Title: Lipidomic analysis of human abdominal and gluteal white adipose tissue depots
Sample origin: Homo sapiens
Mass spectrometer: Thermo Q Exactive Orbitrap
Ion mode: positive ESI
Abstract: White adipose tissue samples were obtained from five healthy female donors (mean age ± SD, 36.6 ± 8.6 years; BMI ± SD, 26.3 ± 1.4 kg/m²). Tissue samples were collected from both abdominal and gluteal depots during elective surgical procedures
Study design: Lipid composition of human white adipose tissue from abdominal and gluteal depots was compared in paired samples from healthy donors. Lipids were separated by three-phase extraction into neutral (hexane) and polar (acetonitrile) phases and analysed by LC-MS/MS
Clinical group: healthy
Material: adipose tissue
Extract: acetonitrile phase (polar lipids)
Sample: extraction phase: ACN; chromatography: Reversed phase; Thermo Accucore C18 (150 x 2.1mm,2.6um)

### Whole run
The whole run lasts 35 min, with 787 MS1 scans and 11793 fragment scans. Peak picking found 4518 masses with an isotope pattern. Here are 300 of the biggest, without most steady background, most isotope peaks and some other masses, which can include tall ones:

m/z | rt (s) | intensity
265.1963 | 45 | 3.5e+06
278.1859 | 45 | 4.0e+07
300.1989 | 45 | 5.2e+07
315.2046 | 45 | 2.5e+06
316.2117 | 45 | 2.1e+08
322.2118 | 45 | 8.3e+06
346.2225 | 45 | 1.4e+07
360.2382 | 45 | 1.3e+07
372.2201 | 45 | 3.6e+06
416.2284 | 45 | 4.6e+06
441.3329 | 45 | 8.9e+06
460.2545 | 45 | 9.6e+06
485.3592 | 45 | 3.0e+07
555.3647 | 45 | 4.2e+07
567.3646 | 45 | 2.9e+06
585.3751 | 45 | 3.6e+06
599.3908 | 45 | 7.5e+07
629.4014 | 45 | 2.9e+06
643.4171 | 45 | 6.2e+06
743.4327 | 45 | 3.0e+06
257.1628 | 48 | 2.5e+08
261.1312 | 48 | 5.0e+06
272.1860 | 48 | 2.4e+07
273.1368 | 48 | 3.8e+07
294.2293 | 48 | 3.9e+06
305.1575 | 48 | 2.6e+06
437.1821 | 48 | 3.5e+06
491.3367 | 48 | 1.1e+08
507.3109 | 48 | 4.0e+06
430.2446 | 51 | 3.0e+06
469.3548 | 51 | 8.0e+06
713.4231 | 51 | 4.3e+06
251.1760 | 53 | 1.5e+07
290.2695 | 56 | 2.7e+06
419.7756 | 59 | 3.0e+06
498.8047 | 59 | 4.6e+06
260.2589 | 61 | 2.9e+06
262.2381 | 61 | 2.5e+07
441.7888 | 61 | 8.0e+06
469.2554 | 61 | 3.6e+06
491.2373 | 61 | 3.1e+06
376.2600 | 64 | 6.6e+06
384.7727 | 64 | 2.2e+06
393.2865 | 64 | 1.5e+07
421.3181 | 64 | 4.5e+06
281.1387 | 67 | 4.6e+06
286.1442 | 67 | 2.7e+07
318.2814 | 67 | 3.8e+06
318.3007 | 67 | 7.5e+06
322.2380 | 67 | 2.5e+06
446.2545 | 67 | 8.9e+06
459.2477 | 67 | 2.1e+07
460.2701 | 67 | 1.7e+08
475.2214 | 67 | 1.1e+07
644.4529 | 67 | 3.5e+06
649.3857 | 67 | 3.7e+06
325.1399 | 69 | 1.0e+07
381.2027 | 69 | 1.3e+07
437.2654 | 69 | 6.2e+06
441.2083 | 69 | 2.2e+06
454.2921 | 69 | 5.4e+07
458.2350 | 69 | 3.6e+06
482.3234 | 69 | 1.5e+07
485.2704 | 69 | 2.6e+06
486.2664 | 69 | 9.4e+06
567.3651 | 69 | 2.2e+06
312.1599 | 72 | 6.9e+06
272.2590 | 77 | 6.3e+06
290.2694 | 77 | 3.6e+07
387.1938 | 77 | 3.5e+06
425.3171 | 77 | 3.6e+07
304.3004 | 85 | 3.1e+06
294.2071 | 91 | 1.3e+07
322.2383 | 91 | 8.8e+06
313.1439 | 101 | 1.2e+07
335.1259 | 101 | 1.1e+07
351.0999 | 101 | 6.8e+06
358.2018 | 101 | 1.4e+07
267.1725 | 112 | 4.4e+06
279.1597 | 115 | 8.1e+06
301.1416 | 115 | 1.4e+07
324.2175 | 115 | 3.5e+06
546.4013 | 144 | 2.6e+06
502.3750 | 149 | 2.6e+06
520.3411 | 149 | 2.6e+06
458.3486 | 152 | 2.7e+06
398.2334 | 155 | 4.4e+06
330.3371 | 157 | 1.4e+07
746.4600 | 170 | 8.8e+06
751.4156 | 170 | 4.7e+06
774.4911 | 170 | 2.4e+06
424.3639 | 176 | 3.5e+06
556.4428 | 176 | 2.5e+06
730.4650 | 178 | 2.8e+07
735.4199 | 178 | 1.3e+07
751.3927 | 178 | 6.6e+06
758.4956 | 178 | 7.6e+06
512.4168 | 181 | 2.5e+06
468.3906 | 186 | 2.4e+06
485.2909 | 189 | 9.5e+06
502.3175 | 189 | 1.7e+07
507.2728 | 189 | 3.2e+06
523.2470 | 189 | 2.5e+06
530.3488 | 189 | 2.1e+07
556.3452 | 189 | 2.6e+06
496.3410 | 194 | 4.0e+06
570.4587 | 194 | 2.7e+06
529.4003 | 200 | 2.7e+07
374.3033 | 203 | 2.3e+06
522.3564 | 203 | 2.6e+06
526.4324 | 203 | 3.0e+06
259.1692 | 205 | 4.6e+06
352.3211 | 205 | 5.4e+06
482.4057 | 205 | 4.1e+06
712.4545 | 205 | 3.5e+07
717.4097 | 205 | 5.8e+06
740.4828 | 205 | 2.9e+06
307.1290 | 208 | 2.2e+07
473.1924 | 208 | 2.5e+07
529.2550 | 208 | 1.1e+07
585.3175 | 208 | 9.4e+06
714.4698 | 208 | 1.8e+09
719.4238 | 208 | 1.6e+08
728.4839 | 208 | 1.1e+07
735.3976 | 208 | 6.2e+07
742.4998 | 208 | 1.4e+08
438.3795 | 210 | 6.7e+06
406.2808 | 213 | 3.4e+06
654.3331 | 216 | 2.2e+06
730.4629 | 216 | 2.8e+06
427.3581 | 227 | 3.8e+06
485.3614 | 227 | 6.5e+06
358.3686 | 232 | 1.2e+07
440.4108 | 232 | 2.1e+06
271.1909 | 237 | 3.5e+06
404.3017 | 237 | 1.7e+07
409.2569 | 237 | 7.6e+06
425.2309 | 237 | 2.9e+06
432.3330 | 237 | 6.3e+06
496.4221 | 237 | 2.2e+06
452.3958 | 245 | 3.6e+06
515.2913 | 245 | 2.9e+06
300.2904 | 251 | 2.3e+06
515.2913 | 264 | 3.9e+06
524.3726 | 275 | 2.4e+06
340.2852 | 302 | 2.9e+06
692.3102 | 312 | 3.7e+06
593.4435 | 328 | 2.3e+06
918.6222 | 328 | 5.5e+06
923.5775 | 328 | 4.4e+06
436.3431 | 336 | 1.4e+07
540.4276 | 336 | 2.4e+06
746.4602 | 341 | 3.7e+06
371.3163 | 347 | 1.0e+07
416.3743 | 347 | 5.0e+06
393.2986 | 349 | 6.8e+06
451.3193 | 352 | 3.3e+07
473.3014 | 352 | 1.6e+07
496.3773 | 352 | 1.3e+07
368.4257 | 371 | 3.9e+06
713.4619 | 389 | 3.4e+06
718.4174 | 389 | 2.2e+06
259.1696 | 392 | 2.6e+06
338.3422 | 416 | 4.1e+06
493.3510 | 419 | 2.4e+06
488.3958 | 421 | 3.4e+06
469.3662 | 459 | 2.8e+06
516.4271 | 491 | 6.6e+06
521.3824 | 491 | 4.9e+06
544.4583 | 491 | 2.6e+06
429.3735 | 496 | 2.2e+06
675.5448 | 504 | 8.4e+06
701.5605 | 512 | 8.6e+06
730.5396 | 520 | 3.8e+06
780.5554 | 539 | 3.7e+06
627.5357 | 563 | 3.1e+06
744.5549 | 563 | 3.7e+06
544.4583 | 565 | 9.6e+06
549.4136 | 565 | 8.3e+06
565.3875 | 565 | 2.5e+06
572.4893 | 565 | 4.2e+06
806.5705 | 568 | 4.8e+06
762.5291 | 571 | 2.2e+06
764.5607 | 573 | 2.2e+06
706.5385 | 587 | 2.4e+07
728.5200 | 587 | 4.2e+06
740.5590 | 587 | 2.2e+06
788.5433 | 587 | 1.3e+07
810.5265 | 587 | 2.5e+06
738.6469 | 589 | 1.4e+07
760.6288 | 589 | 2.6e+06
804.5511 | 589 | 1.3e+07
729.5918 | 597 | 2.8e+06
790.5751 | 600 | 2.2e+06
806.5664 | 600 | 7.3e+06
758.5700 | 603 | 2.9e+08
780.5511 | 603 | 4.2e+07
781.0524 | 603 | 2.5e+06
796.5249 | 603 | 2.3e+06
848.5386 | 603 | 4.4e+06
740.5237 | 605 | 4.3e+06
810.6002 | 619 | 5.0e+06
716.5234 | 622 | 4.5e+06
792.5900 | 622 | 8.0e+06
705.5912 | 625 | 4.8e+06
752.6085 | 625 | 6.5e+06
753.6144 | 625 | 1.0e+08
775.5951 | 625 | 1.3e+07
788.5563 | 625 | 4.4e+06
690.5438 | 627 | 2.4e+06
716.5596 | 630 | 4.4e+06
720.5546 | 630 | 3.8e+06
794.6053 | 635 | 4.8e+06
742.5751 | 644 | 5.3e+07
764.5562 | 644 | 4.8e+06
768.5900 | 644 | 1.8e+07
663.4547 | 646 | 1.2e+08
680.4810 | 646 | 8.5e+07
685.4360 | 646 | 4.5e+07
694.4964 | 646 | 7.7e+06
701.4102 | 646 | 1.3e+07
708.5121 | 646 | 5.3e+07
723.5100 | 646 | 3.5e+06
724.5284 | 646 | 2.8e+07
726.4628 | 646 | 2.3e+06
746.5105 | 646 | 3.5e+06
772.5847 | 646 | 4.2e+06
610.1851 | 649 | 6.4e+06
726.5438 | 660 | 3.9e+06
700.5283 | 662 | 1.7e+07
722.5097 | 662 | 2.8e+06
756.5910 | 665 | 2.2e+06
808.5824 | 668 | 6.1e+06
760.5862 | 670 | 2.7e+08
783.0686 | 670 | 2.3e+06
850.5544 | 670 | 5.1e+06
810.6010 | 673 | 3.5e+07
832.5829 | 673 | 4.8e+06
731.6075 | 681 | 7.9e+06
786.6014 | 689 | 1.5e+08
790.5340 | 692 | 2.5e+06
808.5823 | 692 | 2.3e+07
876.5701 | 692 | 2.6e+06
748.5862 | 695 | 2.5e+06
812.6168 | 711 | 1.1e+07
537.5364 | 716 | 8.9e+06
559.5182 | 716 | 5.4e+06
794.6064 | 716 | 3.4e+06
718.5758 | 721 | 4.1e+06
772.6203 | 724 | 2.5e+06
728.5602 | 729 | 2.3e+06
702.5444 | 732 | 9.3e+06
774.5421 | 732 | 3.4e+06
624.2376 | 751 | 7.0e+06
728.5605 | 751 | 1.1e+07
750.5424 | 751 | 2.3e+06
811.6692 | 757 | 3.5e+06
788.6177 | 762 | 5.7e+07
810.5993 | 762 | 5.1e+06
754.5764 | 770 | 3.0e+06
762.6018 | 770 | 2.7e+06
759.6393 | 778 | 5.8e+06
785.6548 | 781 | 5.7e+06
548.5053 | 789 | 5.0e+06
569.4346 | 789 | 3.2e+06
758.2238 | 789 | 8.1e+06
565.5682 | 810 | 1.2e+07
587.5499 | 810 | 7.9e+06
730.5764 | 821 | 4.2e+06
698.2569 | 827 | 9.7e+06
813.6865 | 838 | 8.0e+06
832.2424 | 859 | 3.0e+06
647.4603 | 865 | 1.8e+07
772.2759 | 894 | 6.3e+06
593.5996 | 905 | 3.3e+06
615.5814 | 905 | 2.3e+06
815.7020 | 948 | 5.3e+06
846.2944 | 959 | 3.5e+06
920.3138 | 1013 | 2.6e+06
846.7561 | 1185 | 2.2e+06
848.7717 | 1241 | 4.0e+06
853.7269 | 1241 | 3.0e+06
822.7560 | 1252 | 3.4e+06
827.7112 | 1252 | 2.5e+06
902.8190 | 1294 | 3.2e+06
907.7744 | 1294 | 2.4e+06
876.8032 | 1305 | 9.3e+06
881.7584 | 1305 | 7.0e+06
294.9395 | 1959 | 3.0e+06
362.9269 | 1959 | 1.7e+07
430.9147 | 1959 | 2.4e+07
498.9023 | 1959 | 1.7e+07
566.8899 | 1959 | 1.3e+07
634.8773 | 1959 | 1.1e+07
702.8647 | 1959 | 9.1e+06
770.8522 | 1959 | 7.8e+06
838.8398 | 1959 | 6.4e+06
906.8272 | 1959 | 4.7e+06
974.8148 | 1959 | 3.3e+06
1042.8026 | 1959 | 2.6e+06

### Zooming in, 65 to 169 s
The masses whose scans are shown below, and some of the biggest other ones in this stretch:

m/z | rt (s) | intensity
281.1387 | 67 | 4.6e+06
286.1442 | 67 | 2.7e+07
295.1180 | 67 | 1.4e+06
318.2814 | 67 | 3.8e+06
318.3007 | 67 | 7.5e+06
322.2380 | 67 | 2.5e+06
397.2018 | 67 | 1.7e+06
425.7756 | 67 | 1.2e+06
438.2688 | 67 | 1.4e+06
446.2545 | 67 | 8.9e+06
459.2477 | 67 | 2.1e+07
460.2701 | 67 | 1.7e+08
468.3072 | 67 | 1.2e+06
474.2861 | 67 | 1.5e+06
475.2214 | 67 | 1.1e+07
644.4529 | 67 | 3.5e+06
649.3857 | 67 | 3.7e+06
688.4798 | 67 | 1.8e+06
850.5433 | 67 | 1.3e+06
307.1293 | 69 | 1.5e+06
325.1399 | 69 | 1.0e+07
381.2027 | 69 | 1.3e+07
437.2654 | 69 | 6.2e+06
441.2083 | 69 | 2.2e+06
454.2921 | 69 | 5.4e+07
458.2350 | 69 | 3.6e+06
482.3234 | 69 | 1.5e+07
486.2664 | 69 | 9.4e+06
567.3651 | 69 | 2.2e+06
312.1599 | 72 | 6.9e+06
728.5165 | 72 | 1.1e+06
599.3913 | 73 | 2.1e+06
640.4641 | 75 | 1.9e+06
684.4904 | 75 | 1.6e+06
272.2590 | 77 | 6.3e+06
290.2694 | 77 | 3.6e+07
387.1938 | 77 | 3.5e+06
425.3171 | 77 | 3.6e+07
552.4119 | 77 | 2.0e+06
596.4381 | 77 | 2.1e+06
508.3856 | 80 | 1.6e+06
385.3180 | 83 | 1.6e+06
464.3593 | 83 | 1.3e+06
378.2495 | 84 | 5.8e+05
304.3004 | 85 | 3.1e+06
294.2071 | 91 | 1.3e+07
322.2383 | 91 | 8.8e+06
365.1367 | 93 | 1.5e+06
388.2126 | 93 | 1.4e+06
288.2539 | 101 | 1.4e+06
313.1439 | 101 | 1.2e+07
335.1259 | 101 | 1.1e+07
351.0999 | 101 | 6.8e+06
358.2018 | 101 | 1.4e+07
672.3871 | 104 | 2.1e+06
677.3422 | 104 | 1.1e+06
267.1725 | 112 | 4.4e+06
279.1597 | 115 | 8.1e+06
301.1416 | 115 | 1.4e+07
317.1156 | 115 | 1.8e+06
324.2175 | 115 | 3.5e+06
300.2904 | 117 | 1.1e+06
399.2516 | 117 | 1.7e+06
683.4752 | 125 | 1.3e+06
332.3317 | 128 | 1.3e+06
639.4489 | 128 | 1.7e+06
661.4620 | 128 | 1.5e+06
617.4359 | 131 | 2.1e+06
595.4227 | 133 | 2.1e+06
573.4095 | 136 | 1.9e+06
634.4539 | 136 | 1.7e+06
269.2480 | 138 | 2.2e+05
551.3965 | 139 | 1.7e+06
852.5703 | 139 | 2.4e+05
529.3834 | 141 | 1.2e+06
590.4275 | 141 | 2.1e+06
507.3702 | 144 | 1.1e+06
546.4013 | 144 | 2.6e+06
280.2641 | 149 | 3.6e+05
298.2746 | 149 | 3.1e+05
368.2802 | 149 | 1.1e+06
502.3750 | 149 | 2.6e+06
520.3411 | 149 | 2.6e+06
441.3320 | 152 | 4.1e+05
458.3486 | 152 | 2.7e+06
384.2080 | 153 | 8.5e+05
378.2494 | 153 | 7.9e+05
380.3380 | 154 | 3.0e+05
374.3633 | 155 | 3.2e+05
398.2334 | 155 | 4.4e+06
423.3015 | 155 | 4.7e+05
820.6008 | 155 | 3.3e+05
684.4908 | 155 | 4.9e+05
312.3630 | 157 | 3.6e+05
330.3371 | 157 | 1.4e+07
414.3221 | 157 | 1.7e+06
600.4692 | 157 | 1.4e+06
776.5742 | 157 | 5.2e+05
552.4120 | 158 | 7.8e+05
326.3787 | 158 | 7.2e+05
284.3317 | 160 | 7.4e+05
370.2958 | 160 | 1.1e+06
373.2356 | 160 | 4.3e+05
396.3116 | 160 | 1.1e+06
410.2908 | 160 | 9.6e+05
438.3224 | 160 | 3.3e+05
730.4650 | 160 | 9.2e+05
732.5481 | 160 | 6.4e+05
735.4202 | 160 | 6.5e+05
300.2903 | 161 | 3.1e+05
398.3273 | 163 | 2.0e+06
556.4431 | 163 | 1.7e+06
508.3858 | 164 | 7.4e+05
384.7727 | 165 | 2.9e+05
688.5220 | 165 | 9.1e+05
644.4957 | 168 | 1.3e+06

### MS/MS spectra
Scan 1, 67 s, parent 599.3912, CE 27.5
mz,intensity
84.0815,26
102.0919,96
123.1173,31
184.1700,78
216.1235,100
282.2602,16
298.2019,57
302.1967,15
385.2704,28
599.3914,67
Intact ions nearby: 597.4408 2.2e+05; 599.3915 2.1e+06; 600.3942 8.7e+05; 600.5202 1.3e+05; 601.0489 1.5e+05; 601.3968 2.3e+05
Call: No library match. Tentative formulas, best first: C31H55N2O9+ 0.77. Under C31H55N2O9+: assigned product ions: 216.1235 C10H18NO4+, 184.1700 C11H22NO+, 102.0919 C5H12NO+.

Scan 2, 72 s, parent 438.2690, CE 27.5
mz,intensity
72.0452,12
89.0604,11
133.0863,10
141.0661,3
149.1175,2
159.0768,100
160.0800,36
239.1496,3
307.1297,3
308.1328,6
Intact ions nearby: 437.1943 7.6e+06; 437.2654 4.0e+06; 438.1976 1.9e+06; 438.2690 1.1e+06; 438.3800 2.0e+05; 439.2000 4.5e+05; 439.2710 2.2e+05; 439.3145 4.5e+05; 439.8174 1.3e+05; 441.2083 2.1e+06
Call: Likely formula C23H36N2O6 ([M+H]+, ion C23H37N2O6+). The selected precursor is its M+1 isotope peak. The spectrum may be mixed.

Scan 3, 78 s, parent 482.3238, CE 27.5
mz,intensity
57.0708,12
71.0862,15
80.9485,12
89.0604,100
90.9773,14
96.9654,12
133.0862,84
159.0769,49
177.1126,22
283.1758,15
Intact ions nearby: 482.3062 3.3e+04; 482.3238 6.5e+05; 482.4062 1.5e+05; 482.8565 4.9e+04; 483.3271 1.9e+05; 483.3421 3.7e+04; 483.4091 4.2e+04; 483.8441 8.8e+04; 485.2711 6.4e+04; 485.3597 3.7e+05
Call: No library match. Tentative formulas, best first: C25H44N3O6+ 0.43. By mass alone: 159.0769 C6H11N2O3+, 133.0862 C6H13O3+, 89.0604 C4H9O2+, 71.0862 C5H11+. Commonly read as 133.0862 (polyethylene glycol unit), 89.0604 (polyethylene glycol unit), though other structures fit.

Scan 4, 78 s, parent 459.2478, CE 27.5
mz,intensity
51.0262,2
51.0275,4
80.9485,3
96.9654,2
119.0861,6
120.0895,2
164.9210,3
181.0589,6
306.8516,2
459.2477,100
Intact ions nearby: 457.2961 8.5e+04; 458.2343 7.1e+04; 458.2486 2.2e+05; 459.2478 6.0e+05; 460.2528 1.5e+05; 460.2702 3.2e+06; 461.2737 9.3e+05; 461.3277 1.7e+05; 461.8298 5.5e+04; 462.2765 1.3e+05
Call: The ion is C23H36N2NaO6+. Another ion of the same compound would help confirm this.

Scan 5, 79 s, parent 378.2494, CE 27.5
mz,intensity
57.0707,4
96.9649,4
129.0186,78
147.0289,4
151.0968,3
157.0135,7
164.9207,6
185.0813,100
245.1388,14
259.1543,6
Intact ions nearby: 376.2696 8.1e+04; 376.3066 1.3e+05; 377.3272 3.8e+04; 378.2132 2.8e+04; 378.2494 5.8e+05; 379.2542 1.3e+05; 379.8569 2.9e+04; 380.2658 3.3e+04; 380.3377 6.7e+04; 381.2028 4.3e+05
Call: Assigned ions: 259.1543 C13H23O5+, 245.1388 C12H21O5+, 185.0813 C9H13O4+, 157.0135 C6H5O5+, 129.0186 C5H5O4+. [M+NH4]+ of C18H32O7, probably Tributyl citrate, CCCCOC(=O)CC(O)(CC(=O)OCCCC)C(=O)OCCCC. Class: Carboxylic acids and derivatives.
Possible structures for C18H32O7 [M+NH4]+ (probability): Tributyl citrate, CCCCOC(=O)CC(O)(CC(=O)OCCCC)C(=O)OCCCC 72%; tris(2-methylpropyl) 2-hydroxypropane-1,2,3-tricarboxylate, CC(C)COC(=O)CC(O)(CC(=O)OCC(C)C)C(=O)OCC(C)C 5%; dibutyl 2-(1-butylperoxyethenyl)-2-hydroxybutanedioate, C=C(OOCCCC)C(O)(CC(=O)OCCCC)C(=O)OCCCC 3%; none of these 20%

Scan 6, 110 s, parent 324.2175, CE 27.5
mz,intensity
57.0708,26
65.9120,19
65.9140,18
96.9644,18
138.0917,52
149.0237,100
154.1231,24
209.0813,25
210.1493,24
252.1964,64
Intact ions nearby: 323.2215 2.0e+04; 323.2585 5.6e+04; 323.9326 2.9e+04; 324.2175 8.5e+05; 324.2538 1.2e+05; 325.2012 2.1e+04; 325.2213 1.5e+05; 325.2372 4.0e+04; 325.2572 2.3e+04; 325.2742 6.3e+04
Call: Fragment formulas: 252.1964 C15H26NO2+, 209.0813 C11H13O4+, 149.0237 C8H5O3+, 57.0708 C4H9+. The ion is C18H30NO4+. Class: Benzene and substituted derivatives.

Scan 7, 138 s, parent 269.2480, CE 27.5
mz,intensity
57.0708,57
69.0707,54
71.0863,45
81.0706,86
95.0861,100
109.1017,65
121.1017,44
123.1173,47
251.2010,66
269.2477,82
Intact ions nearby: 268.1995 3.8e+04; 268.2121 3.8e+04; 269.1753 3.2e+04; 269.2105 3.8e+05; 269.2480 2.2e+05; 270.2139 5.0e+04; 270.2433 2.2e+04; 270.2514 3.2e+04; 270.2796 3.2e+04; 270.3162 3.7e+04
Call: Fragments: 109.1017 C8H13+, 95.0861 C7H11+, 81.0706 C6H9+, 57.0708 C4H9+. The ion is C17H33O2+.

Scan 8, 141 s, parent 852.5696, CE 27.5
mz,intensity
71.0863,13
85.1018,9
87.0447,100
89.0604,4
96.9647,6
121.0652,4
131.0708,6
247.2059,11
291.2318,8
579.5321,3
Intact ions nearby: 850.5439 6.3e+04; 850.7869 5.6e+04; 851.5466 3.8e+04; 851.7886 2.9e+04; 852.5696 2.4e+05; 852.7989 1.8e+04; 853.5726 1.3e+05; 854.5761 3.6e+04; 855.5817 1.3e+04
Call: Fragments: 247.2059 C17H27O+, 87.0447 C4H7O2+, 71.0863 C5H11+. Likely formula C43H78O15 ([M+NH4]+, ion C43H82NO15+).
Possible structures for C43H78O15 [M+NH4]+ (probability): CCCCCCCCCc1ccc(OCCOCCOCCOCCOCCOCCOCCOCCOCCOCCOCCOCCOCCOC(C)=O)cc1 (in silico) 19%; CCCCCCCCCc1ccc(OCCOCCOCCOCCOCCOCCOCCOCCOCCOCCOCCOCCOCCC(=O)OC)cc1 3%; none of these 78%

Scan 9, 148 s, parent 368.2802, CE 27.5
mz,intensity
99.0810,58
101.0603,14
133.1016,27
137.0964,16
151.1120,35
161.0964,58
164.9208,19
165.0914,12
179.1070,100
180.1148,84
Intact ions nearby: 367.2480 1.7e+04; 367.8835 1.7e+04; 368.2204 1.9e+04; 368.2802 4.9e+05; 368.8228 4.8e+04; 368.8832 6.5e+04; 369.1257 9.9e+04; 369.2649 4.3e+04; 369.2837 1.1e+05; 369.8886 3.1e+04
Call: Fragment formulas: 179.1070 C11H15O2+, 161.0964 C11H13O+, 151.1120 C10H15O+, 137.0964 C9H13O+, 133.1016 C10H13+, 99.0810 C6H11O+. Tentative composition C21H38NO4+.

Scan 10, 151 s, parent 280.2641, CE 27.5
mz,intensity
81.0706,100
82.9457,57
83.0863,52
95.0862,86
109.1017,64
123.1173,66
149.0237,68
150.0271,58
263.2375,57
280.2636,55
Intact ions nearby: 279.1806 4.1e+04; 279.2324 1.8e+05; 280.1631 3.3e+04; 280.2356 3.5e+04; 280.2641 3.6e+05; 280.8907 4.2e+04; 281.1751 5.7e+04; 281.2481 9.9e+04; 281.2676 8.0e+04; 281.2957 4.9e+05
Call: Fragments: 123.1173 C9H15+, 95.0862 C7H11+, 81.0706 C6H9+. A weak lead: FA 18:2 amide, C18H33NO, [M+H]+.

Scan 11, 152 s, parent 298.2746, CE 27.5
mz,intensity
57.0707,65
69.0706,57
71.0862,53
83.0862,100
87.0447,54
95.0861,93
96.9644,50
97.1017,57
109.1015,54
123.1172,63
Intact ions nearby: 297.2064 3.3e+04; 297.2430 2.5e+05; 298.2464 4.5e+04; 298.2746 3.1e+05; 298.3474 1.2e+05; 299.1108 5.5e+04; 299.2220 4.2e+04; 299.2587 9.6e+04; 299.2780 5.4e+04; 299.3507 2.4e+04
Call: Assigned ions: 95.0861 C7H11+, 83.0862 C6H11+, 57.0707 C4H9+. The ion is C18H36NO2+.

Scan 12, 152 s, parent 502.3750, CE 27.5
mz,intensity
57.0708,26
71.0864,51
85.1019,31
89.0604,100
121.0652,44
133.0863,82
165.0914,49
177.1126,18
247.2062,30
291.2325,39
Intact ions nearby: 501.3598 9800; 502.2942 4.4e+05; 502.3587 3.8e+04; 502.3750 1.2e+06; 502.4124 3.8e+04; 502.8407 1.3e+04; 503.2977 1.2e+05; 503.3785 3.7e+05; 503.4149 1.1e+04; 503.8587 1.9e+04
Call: Assigned product ions: 165.0914 C10H13O2+, 71.0864 C5H11+. Likely formula C27H48O7 ([M+NH4]+, ion C27H52NO7+). Class: Benzene and substituted derivatives.
Possible structures for C27H48O7 [M+NH4]+ (probability): CCCCCCC(C)(C)c1ccc(OCCOCCOCCOCCOCCOCCO)cc1 21%; CCCCCCCCCc1ccc(OCCOCCOCCOCCOCCOCCO)cc1 14%; none of these 65%

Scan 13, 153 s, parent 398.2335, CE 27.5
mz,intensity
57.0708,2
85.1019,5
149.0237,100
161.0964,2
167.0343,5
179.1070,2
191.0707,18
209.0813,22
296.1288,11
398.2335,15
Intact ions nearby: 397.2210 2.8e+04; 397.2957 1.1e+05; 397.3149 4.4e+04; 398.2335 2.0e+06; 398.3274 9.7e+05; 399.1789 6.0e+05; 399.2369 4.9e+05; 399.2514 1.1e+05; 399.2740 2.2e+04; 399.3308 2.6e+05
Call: Assigned ions: 209.0813 C11H13O4+, 191.0707 C11H11O3+, 149.0237 C8H5O3+. Tentatively Diethylamino hydroxybenzoyl hexyl benzoate, CCCCCCOC(=O)c1ccccc1C(=O)c1ccc(N(CC)CC)cc1O (C24H31NO4, [M+H]+). Class: Benzene and substituted derivatives.
Possible structures for C24H31NO4 [M+H]+ (probability): Diethylamino hydroxybenzoyl hexyl benzoate, CCCCCCOC(=O)c1ccccc1C(=O)c1ccc(N(CC)CC)cc1O 62%; hexyl 2-[3-(diethylamino)-2-hydroxybenzoyl]benzoate, CCCCCCOC(=O)c1ccccc1C(=O)c1cccc(N(CC)CC)c1O 4%; none of these 34%

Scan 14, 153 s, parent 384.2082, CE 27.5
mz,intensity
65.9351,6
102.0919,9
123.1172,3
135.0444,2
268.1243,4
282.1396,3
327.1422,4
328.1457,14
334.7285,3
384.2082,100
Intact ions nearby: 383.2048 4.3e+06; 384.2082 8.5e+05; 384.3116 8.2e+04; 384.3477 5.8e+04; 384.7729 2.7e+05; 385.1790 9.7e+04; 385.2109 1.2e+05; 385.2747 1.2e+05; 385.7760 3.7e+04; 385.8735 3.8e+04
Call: The ion is C18H32NaO7+. The selected precursor is its M+1 isotope peak.

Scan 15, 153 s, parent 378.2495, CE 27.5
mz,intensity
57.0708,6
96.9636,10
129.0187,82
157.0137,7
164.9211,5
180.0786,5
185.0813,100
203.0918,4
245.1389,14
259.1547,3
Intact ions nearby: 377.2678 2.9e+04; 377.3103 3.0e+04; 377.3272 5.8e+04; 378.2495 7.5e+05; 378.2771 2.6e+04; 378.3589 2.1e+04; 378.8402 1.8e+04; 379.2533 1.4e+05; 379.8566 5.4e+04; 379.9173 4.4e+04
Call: Fragments: 245.1389 C12H21O5+, 185.0813 C9H13O4+, 129.0187 C5H5O4+. [M+NH4]+ of C18H32O7, probably Tributyl citrate, CCCCOC(=O)CC(O)(CC(=O)OCCCC)C(=O)OCCCC. Class: Carboxylic acids and derivatives.
Possible structures for C18H32O7 [M+NH4]+ (probability): Tributyl citrate, CCCCOC(=O)CC(O)(CC(=O)OCCCC)C(=O)OCCCC 72%; tris(2-methylpropyl) 2-hydroxypropane-1,2,3-tricarboxylate, CC(C)COC(=O)CC(O)(CC(=O)OCC(C)C)C(=O)OCC(C)C 5%; dibutyl 2-(1-butylperoxyethenyl)-2-hydroxybutanedioate, C=C(OOCCCC)C(O)(CC(=O)OCCCC)C(=O)OCCCC 3%; none of these 20%

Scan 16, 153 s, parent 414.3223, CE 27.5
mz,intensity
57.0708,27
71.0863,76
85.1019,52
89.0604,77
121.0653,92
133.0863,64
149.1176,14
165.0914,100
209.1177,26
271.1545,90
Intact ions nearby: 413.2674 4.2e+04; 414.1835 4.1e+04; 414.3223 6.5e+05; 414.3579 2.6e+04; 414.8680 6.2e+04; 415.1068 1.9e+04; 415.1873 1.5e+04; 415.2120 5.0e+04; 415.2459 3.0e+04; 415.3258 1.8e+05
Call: Peaks explained: 271.1545 C14H23O5+, 165.0914 C10H13O2+, 121.0653 C8H9O+. Likely formula C23H40O5 ([M+NH4]+, ion C23H44NO5+).

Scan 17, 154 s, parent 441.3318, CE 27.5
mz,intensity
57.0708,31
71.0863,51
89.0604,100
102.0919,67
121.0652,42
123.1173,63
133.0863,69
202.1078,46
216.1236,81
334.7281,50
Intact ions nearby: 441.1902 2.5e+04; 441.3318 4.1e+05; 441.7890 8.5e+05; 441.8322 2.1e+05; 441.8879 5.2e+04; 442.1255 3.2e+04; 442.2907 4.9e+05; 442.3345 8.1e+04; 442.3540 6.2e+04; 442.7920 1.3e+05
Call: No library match. Tentative formulas, best first: C24H45N2O5+ 0.19. By mass alone: 133.0863 C6H13O3+, 123.1173 C9H15+, 121.0652 C8H9O+, 102.0919 C5H12NO+, 89.0604 C4H9O2+. Commonly read as 133.0863 (polyethylene glycol unit), 89.0604 (polyethylene glycol unit), though other structures fit. The spectrum may be mixed.

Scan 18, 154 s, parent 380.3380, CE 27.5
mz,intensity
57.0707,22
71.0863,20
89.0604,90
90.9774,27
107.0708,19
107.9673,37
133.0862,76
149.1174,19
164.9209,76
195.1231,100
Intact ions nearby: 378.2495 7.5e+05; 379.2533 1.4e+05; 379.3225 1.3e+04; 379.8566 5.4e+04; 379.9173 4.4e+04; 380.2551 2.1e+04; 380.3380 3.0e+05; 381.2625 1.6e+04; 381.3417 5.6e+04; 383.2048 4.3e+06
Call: Fragments: 195.1231 C8H19O5+, 57.0707 C4H9+. Tentatively 3,6,9,12-Tetraoxatetracosan-1-ol, CCCCCCCCCCCCOCCOCCOCCOCCO or a related isomer (C20H42O5, [M+NH4]+). Class: Organooxygen compounds.

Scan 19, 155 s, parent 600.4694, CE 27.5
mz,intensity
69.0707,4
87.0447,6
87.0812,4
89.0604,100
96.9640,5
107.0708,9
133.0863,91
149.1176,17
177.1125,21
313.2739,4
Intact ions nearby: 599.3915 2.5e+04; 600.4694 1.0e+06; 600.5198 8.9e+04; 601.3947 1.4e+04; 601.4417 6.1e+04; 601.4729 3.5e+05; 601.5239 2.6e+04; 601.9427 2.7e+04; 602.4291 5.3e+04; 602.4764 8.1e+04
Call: Fragment formulas: 133.0863 C6H13O3+, 89.0604 C4H9O2+. [M+NH4]+ of C30H62O10; probably Polidocanol, CCCCCCCCCCCCOCCOCCOCCOCCOCCOCCOCCOCCOCCO or a near isomer. Class: Organooxygen compounds.

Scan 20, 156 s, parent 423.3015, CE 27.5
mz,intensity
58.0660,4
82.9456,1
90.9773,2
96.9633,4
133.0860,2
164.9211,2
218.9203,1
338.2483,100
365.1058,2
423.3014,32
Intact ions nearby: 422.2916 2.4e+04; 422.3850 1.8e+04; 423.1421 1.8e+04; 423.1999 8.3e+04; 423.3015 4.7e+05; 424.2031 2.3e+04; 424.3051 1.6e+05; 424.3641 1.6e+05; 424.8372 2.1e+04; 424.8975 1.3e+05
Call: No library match. Tentative formulas, best first: C27H39N2O2+ 0.59. If right, neutral C27H38N2O2, [M+H]+. Under C27H39N2O2+: fragments: 338.2483 C23H32NO+, 58.0660 C3H8N+.

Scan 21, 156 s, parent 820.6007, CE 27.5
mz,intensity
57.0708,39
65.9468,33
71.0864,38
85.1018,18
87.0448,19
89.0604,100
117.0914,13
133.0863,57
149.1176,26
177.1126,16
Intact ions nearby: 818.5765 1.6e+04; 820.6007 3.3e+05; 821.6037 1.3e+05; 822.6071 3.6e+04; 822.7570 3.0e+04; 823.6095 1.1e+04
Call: Peaks explained: 133.0863 C6H13O3+, 89.0604 C4H9O2+, 57.0708 C4H9+. Likely formula C40H82O15 ([M+NH4]+, ion C40H86NO15+).

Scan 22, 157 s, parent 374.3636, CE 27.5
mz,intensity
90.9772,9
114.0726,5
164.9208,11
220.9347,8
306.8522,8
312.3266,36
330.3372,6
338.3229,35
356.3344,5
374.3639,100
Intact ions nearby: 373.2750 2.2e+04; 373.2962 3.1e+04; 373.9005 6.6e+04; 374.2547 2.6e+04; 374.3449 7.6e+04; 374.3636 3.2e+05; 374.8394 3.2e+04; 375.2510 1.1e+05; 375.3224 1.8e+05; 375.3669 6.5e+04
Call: Fragments: 330.3372 C20H44NO2+, 312.3266 C20H42NO+. Tentatively 2-[hexadecyl-[2-(2-hydroxyethoxy)ethyl]amino]ethanol, CCCCCCCCCCCCCCCCN(CCO)CCOCCO or a related isomer (C22H47NO3, [M+H]+).

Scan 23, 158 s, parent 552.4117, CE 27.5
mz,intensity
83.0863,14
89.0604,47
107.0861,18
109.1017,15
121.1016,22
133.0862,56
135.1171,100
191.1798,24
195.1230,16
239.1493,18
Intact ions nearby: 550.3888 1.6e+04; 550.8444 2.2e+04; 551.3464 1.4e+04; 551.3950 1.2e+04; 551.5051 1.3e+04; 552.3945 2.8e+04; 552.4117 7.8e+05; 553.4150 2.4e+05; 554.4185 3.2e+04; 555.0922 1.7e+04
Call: Fragment formulas: 135.1171 C10H15+, 133.0862 C6H13O3+, 89.0604 C4H9O2+. Tentative composition C28H58NO9+.

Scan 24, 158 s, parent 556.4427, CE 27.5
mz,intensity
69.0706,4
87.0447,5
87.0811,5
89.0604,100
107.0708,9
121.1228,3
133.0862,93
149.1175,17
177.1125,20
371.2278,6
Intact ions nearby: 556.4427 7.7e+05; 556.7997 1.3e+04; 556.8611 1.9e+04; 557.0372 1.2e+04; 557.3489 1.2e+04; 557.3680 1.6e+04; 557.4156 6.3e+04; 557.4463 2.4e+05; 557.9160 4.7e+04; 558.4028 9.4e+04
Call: Fragment formulas: 133.0862 C6H13O3+, 89.0604 C4H9O2+. [M+NH4]+ of C28H58O9; probably Octaethylene glycol monododecyl ether, CCCCCCCCCCCCOCCOCCOCCOCCOCCOCCOCCOCCO or a near isomer. Class: Organooxygen compounds.

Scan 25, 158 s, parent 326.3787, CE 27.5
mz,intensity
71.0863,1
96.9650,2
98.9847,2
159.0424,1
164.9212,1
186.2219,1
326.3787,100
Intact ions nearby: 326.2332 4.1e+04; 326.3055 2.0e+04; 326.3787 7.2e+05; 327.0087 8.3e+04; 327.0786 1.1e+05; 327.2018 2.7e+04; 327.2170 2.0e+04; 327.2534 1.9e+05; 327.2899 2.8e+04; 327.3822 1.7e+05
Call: Peaks explained: 186.2219 C12H28N+, 71.0863 C5H11+. Tentative composition C22H48N+.

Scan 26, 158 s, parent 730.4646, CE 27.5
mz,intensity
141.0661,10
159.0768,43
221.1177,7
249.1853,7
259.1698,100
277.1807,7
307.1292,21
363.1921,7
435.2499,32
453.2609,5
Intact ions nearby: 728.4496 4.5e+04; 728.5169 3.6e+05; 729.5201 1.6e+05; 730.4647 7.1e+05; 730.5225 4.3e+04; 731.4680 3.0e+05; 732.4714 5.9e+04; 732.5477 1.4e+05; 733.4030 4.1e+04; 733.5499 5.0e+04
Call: Assigned product ions: 259.1698 C17H23O2+, 159.0768 C6H11N2O3+. Likely formula C40H60N2O9 ([M+NH4]+, ion C40H64N3O9+). Class: Carboxylic acids and derivatives.

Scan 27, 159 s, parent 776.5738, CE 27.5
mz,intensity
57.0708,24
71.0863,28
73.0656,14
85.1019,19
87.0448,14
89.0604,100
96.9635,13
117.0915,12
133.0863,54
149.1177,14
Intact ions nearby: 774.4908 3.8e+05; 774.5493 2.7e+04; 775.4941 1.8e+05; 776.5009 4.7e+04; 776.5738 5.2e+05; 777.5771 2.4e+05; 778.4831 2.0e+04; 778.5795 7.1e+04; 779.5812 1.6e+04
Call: Assigned product ions: 133.0863 C6H13O3+, 89.0604 C4H9O2+. Likely formula C38H78O14 ([M+NH4]+, ion C38H82NO14+). Class: Organooxygen compounds.
Possible structures for C38H78O14 [M+NH4]+ (probability): CCCCCCCCCCCCOCCOCCOCCOCCOCCOCCOCCOCCOCCOCCOCCOCCOCCO 47%; none of these 53%

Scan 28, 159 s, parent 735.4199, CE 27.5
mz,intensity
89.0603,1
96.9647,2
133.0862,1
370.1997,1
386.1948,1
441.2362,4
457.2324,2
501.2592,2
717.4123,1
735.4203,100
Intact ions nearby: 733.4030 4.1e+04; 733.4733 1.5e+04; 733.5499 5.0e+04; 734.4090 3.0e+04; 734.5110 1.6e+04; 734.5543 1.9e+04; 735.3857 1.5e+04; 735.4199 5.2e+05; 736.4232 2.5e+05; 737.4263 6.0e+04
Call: Appears at about the same time as scan 26, and together they fit one molecule, C40H60N2O9, as [M+NH4]+ there and [M+Na]+ here. That would make the ion C40H60N2NaO9+.
Possible structures for C40H60N2O9 [M+Na]+ (probability): CC(C)(C)c1cc(CCC(=O)OCCNC(=O)C(=O)NCCOC(=O)CC(O)c2cc(C(C)(C)C)c(O)c(C(C)(C)C)c2)cc(C(C)(C)C)c1O (in silico) 6%; CC(C)(C)c1cc(CCC(=O)OCCNC(=O)C(=O)NCCOC(=O)CCc2cc(C(C)(C)C)c(O)c(C(C)(C)CO)c2)cc(C(C)(C)C)c1O (in silico) 5%; CC(C)(C)c1cc(CCC(=O)OCCNC(=O)C(=O)NCCOC(=O)CCc2cc(C(C)(C)C)c(O)c(C(C)(C)C)c2O)cc(C(C)(C)C)c1O (in silico) 4%; none of these 85%

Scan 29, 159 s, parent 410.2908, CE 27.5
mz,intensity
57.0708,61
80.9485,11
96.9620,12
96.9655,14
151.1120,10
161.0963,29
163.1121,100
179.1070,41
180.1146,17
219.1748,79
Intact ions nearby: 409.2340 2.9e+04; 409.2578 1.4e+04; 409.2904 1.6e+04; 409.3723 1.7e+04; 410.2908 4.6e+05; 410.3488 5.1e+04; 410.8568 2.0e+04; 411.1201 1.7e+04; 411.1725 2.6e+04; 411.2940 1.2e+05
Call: Assigned product ions: 219.1748 C15H23O+, 179.1070 C11H15O2+, 163.1121 C11H15O+, 161.0963 C11H13O+, 151.1120 C10H15O+, 57.0708 C4H9+. Tentative composition C23H40NO5+.

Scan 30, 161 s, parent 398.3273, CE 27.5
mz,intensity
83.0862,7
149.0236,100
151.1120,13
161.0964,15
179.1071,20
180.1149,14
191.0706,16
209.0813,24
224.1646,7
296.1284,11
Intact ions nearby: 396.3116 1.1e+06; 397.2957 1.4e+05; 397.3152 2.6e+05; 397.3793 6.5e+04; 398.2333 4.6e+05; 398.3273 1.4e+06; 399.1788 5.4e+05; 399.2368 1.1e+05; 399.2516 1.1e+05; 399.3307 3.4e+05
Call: Tentative composition C23H44NO4+. A better scan would help confirm this.

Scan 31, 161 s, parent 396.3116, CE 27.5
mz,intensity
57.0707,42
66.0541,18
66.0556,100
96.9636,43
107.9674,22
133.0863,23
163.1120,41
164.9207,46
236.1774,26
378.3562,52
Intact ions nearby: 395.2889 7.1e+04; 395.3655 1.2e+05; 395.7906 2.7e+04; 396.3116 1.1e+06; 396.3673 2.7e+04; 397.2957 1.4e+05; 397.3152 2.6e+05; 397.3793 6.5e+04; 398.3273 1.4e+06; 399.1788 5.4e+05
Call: Peaks explained: 163.1120 C11H15O+, 57.0707 C4H9+. Tentative composition C23H42NO4+.

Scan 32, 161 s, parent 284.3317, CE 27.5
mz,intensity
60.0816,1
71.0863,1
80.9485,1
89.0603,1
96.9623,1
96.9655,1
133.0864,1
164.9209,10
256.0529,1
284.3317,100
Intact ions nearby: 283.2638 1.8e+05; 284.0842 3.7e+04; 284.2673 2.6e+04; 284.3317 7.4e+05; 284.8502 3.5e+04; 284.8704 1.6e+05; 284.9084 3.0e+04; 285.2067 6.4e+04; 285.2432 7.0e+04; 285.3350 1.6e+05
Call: Fragments: 71.0863 C5H11+, 60.0816 C3H10N+. Tentative composition C19H42N+.

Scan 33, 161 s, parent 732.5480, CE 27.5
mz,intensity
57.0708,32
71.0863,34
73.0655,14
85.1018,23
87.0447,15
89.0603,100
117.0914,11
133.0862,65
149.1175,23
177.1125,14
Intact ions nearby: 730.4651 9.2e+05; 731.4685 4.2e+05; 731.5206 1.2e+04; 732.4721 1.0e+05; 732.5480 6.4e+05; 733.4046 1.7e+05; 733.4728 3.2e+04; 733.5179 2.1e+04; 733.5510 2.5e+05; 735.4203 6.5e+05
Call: Assigned product ions: 149.1175 C7H17O3+, 133.0862 C6H13O3+, 89.0603 C4H9O2+, 85.1018 C6H13+, 71.0863 C5H11+, 57.0708 C4H9+. Likely formula C36H74O13 ([M+NH4]+, ion C36H78NO13+). Class: Organooxygen compounds.
Possible structures for C36H74O13 [M+NH4]+ (probability): CCCCCCCCCCCCOCCOCCOCCOCCOCCOCCOCCOCCOCCOCCOCCOCCO 46%; none of these 54%

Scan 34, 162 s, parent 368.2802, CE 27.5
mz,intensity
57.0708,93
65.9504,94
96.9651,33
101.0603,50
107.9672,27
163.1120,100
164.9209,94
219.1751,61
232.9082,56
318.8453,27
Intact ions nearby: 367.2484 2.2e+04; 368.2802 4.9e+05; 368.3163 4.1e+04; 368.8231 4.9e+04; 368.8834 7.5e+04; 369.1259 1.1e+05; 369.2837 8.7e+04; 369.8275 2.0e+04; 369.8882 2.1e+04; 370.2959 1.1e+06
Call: Peaks explained: 219.1751 C15H23O+, 163.1120 C11H15O+, 101.0603 C5H9O2+, 57.0708 C4H9+. Likely formula C21H34O4 ([M+NH4]+, ion C21H38NO4+). Some main peaks are unassigned, so the spectrum may be mixed.

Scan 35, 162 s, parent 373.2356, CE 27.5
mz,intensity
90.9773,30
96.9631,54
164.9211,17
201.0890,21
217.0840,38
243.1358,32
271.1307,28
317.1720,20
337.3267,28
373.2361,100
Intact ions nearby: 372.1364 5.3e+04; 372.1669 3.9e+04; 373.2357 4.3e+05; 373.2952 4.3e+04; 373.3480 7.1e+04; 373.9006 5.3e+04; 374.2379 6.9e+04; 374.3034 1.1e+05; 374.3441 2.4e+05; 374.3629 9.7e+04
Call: Tentative composition C21H34NaO4+. A better scan would help confirm this.

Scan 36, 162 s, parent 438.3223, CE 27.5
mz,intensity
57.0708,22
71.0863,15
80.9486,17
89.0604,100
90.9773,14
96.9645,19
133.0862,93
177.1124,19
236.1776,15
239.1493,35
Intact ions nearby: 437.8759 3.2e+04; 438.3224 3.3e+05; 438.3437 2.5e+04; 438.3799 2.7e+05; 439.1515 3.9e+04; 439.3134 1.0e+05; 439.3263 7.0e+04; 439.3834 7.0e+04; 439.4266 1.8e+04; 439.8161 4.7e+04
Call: The ion is C25H44NO5+. Another ion of the same compound would help confirm this.

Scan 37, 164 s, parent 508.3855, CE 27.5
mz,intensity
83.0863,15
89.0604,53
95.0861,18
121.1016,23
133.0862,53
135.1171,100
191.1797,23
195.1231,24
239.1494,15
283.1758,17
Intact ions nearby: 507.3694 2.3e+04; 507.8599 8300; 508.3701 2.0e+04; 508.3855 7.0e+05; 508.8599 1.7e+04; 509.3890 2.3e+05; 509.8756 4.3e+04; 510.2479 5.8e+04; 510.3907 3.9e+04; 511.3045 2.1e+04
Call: Fragment formulas: 195.1231 C8H19O5+, 191.1797 C14H23+, 135.1171 C10H15+, 133.0862 C6H13O3+, 121.1016 C9H13+, 89.0604 C4H9O2+. Likely formula C26H50O8 ([M+NH4]+, ion C26H54NO8+).

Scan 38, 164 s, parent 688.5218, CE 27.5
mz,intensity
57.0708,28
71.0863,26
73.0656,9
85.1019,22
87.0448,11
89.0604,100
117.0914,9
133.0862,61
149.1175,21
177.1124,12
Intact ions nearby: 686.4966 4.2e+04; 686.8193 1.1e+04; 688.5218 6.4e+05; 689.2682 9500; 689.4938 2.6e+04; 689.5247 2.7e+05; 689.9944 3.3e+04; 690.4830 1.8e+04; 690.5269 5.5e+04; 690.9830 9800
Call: Fragment formulas: 133.0862 C6H13O3+, 89.0604 C4H9O2+, 71.0863 C5H11+, 57.0708 C4H9+. Tentatively CCCCCCCCCCCCOCCOCCOCCOCCOCCOCCOCCOCCOCCOCCOCCO or a related isomer (C34H70O12, [M+NH4]+). Class: Organooxygen compounds.

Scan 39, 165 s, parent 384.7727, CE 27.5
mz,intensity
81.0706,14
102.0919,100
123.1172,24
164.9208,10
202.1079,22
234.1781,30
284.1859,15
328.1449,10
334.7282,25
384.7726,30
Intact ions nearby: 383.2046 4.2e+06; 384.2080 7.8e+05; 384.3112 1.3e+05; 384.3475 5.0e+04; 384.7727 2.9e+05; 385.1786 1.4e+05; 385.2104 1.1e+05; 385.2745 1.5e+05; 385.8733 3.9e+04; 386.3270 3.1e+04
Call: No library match. No formula scored well. By mass alone: 123.1172 C9H15+, 102.0919 C5H12NO+. The spectrum may be mixed.

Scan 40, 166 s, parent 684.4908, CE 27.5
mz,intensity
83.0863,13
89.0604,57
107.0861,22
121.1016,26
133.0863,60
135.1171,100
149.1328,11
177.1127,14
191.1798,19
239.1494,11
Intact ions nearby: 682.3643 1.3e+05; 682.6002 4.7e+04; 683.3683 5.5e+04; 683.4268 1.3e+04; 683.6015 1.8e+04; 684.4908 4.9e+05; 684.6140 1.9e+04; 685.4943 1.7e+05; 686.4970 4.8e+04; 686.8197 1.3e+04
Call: Assigned product ions: 191.1798 C14H23+, 135.1171 C10H15+, 133.0863 C6H13O3+, 121.1016 C9H13+, 107.0861 C8H11+, 89.0604 C4H9O2+. Likely formula C34H66O12 ([M+NH4]+, ion C34H70NO12+).
Possible structures for C34H66O12 [M+NH4]+ (probability): CC(C)CC(C)(C#CC(C)(CC(C)C)OCCOCCOCCOCCOCCO)OCCOCCOCCOCCOCCO 35%; none of these 65%

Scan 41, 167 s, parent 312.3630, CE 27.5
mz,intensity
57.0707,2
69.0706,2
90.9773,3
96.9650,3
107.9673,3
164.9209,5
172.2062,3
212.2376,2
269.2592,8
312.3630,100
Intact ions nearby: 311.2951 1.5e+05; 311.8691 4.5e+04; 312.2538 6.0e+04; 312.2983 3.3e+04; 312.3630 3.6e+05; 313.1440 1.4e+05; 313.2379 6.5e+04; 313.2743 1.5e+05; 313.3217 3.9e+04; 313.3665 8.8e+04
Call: Tentative composition C21H46N+. This spectrum alone may not be enough to confirm it.

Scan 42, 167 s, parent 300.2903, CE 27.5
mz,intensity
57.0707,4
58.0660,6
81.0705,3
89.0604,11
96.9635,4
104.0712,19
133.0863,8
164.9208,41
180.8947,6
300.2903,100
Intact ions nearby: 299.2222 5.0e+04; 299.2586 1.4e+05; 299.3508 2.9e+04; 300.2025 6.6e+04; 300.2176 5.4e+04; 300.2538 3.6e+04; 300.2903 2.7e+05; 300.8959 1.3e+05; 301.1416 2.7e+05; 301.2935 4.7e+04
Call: Fragments: 104.0712 C4H10NO2+, 81.0705 C6H9+, 58.0660 C3H8N+, 57.0707 C4H9+. The ion is C18H38NO2+.

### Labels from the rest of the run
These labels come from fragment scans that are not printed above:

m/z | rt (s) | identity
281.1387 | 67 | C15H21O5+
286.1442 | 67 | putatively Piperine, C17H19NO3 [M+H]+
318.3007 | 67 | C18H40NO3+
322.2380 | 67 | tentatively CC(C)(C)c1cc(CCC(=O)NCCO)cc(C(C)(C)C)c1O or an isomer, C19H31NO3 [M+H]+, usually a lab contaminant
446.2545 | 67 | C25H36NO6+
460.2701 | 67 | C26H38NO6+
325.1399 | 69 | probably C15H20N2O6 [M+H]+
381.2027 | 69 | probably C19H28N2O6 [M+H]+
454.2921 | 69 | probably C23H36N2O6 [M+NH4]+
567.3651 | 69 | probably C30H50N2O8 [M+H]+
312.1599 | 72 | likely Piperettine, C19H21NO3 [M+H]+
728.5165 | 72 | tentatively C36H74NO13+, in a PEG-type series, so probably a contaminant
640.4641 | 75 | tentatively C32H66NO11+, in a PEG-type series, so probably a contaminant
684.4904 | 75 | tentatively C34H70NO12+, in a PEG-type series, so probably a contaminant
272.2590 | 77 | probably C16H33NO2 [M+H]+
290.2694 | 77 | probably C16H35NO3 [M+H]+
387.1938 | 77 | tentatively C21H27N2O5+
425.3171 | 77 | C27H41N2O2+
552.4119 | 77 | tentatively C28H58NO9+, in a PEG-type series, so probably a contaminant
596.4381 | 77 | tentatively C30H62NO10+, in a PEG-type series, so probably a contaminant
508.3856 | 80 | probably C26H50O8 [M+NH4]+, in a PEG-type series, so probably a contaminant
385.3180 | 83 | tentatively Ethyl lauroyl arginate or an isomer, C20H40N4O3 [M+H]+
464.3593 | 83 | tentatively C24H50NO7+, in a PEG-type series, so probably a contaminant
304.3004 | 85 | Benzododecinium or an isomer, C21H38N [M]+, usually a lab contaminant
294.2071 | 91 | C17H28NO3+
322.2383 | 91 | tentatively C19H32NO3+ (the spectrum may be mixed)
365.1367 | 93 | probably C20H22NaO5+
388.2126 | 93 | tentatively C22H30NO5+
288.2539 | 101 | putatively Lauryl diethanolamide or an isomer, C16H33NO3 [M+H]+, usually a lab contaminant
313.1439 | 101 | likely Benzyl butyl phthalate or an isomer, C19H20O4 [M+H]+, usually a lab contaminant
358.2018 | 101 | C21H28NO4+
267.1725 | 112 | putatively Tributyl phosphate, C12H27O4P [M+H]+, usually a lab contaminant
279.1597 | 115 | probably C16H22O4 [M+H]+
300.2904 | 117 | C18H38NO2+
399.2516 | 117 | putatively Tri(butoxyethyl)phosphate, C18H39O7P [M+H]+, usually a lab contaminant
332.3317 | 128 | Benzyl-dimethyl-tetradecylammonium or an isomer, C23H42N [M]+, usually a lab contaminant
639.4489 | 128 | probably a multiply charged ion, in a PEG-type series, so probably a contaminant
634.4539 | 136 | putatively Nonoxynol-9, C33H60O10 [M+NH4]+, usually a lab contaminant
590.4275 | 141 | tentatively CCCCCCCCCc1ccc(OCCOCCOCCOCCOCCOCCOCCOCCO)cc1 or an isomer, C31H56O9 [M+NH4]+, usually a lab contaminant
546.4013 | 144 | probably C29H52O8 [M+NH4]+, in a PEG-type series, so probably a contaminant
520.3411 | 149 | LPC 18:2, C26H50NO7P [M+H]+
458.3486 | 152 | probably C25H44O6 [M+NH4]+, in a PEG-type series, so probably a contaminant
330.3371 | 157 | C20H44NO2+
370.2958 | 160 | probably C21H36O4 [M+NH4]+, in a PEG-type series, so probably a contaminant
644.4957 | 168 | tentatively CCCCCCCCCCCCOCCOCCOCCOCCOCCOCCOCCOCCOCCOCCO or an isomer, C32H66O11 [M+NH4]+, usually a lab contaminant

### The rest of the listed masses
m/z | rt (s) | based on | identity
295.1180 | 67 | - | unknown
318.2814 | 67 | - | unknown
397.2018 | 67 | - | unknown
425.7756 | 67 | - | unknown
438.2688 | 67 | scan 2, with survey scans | probably an isotope peak of 437.2654
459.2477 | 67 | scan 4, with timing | probably [M+Na]+ of the molecule that gives 454.2921 (C23H36N2O6)
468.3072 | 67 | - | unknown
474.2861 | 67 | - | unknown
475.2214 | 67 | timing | probably [M+K]+ of the molecule that gives 454.2921 (C23H36N2O6)
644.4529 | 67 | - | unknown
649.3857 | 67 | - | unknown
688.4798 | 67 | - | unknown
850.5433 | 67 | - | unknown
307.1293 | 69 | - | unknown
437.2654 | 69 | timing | probably [M+H]+ of the molecule that gives 454.2921 (C23H36N2O6)
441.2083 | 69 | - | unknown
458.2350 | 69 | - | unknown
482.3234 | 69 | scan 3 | unknown
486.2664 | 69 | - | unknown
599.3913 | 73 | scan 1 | unknown
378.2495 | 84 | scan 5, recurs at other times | likely Tributyl citrate, C18H32O7 [M+NH4]+, usually a lab contaminant (perhaps background, or a peak's tail)
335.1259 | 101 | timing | probably [M+Na]+ of the molecule that gives 313.1439 (likely Benzyl butyl phthalate or an isomer), usually a lab contaminant
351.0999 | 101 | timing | probably [M+K]+ of the molecule that gives 313.1439 (likely Benzyl butyl phthalate or an isomer), usually a lab contaminant
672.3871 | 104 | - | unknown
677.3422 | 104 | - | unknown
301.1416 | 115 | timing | probably [M+Na]+ of the molecule that gives 279.1597 (C16H22O4)
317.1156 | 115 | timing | probably [M+K]+ of the molecule that gives 279.1597 (C16H22O4)
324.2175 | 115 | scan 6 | C18H30NO4+
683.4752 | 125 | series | probably an ethoxylated polymer, one of a series with steps of C2H4O
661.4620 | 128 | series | probably an ethoxylated polymer, one of a series with steps of C2H4O
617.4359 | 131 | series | probably an ethoxylated polymer, one of a series with steps of C2H4O
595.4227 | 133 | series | probably an ethoxylated polymer, one of a series with steps of C2H4O
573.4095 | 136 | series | probably an ethoxylated polymer, one of a series with steps of C2H4O
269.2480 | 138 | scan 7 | C17H33O2+
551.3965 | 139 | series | probably an ethoxylated polymer, one of a series with steps of C2H4O
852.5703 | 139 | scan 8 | probably C43H78O15 [M+NH4]+
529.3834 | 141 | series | probably an ethoxylated polymer, one of a series with steps of C2H4O
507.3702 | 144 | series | probably an ethoxylated polymer, one of a series with steps of C2H4O
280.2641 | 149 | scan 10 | tentatively FA 18:2 amide, C18H33NO [M+H]+
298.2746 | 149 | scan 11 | C18H36NO2+
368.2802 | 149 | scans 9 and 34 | probably C21H34O4 [M+NH4]+ (the spectrum may be mixed)
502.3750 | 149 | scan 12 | probably C27H48O7 [M+NH4]+, in a PEG-type series, so probably a contaminant
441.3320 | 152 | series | probably an ethoxylated polymer, one of a series with steps of C2H4O
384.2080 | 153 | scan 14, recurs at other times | perhaps an isotope peak of C18H32NaO7+ (perhaps background, or a peak's tail)
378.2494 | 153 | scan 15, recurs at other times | likely Tributyl citrate, C18H32O7 [M+NH4]+, usually a lab contaminant (perhaps background, or a peak's tail)
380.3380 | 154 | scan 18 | tentatively 3,6,9,12-Tetraoxatetracosan-1-ol or an isomer, C20H42O5 [M+NH4]+, usually a lab contaminant
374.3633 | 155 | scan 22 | tentatively 2-[hexadecyl-[2-(2-hydroxyethoxy)ethyl]amino]ethanol or an isomer, C22H47NO3 [M+H]+, usually a lab contaminant
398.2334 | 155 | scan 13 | tentatively Diethylamino hydroxybenzoyl hexyl benzoate, C24H31NO4 [M+H]+
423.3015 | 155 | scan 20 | unknown
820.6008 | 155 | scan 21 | probably C40H82O15 [M+NH4]+, in a PEG-type series, so probably a contaminant
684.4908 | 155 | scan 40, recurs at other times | probably C34H66O12 [M+NH4]+ (perhaps background, or a peak's tail)
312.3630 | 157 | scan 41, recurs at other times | tentatively C21H46N+ (perhaps background, or a peak's tail)
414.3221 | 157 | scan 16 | probably C23H40O5 [M+NH4]+, in a PEG-type series, so probably a contaminant
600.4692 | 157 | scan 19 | likely Polidocanol or an isomer, C30H62O10 [M+NH4]+, usually a lab contaminant
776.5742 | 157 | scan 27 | probably C38H78O14 [M+NH4]+, in a PEG-type series, so probably a contaminant
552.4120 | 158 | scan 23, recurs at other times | tentatively C28H58NO9+ (perhaps background, or a peak's tail)
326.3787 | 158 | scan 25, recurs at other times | tentatively C22H48N+ (perhaps background, or a peak's tail)
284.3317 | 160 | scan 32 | tentatively C19H42N+
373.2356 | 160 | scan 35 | tentatively C21H34NaO4+
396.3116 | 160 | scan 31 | tentatively C23H42NO4+
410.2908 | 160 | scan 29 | tentatively C23H40NO5+
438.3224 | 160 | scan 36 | probably C25H44NO5+
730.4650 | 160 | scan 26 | probably C40H60N2O9 [M+NH4]+
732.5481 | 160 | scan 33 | probably C36H74O13 [M+NH4]+, in a PEG-type series, so probably a contaminant
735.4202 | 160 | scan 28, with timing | probably [M+Na]+ of the molecule that gives 730.4650 (C40H60N2O9)
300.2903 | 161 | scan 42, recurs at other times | probably C18H38NO2+ (perhaps background, or a peak's tail)
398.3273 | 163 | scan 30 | tentatively C23H44NO4+
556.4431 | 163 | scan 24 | likely Octaethylene glycol monododecyl ether or an isomer, C28H58O9 [M+NH4]+, usually a lab contaminant
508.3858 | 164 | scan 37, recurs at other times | probably C26H50O8 [M+NH4]+ (perhaps background, or a peak's tail)
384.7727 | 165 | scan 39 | unknown
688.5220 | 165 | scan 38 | tentatively CCCCCCCCCCCCOCCOCCOCCOCCOCCOCCOCCOCCOCCOCCOCCO or an isomer, C34H70O12 [M+NH4]+, usually a lab contaminant

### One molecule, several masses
- At 69 s, 4 masses probably come from one molecule, C23H36N2O6: 454.2921 [M+NH4]+, 437.2654 [M+H]+, 459.2477 [M+Na]+ and 475.2214 [M+K]+.
- At 101 s, 3 masses probably come from one molecule, likely Benzyl butyl phthalate or an isomer (C19H20O4), usually a lab contaminant: 313.1439 [M+H]+, 335.1259 [M+Na]+ and 351.0999 [M+K]+.
- At 115 s, 3 masses probably come from one molecule, C16H22O4: 279.1597 [M+H]+, 301.1416 [M+Na]+ and 317.1156 [M+K]+.
- At 160 s, 2 masses probably come from one molecule, C40H60N2O9: 730.4650 [M+NH4]+ and 735.4202 [M+Na]+.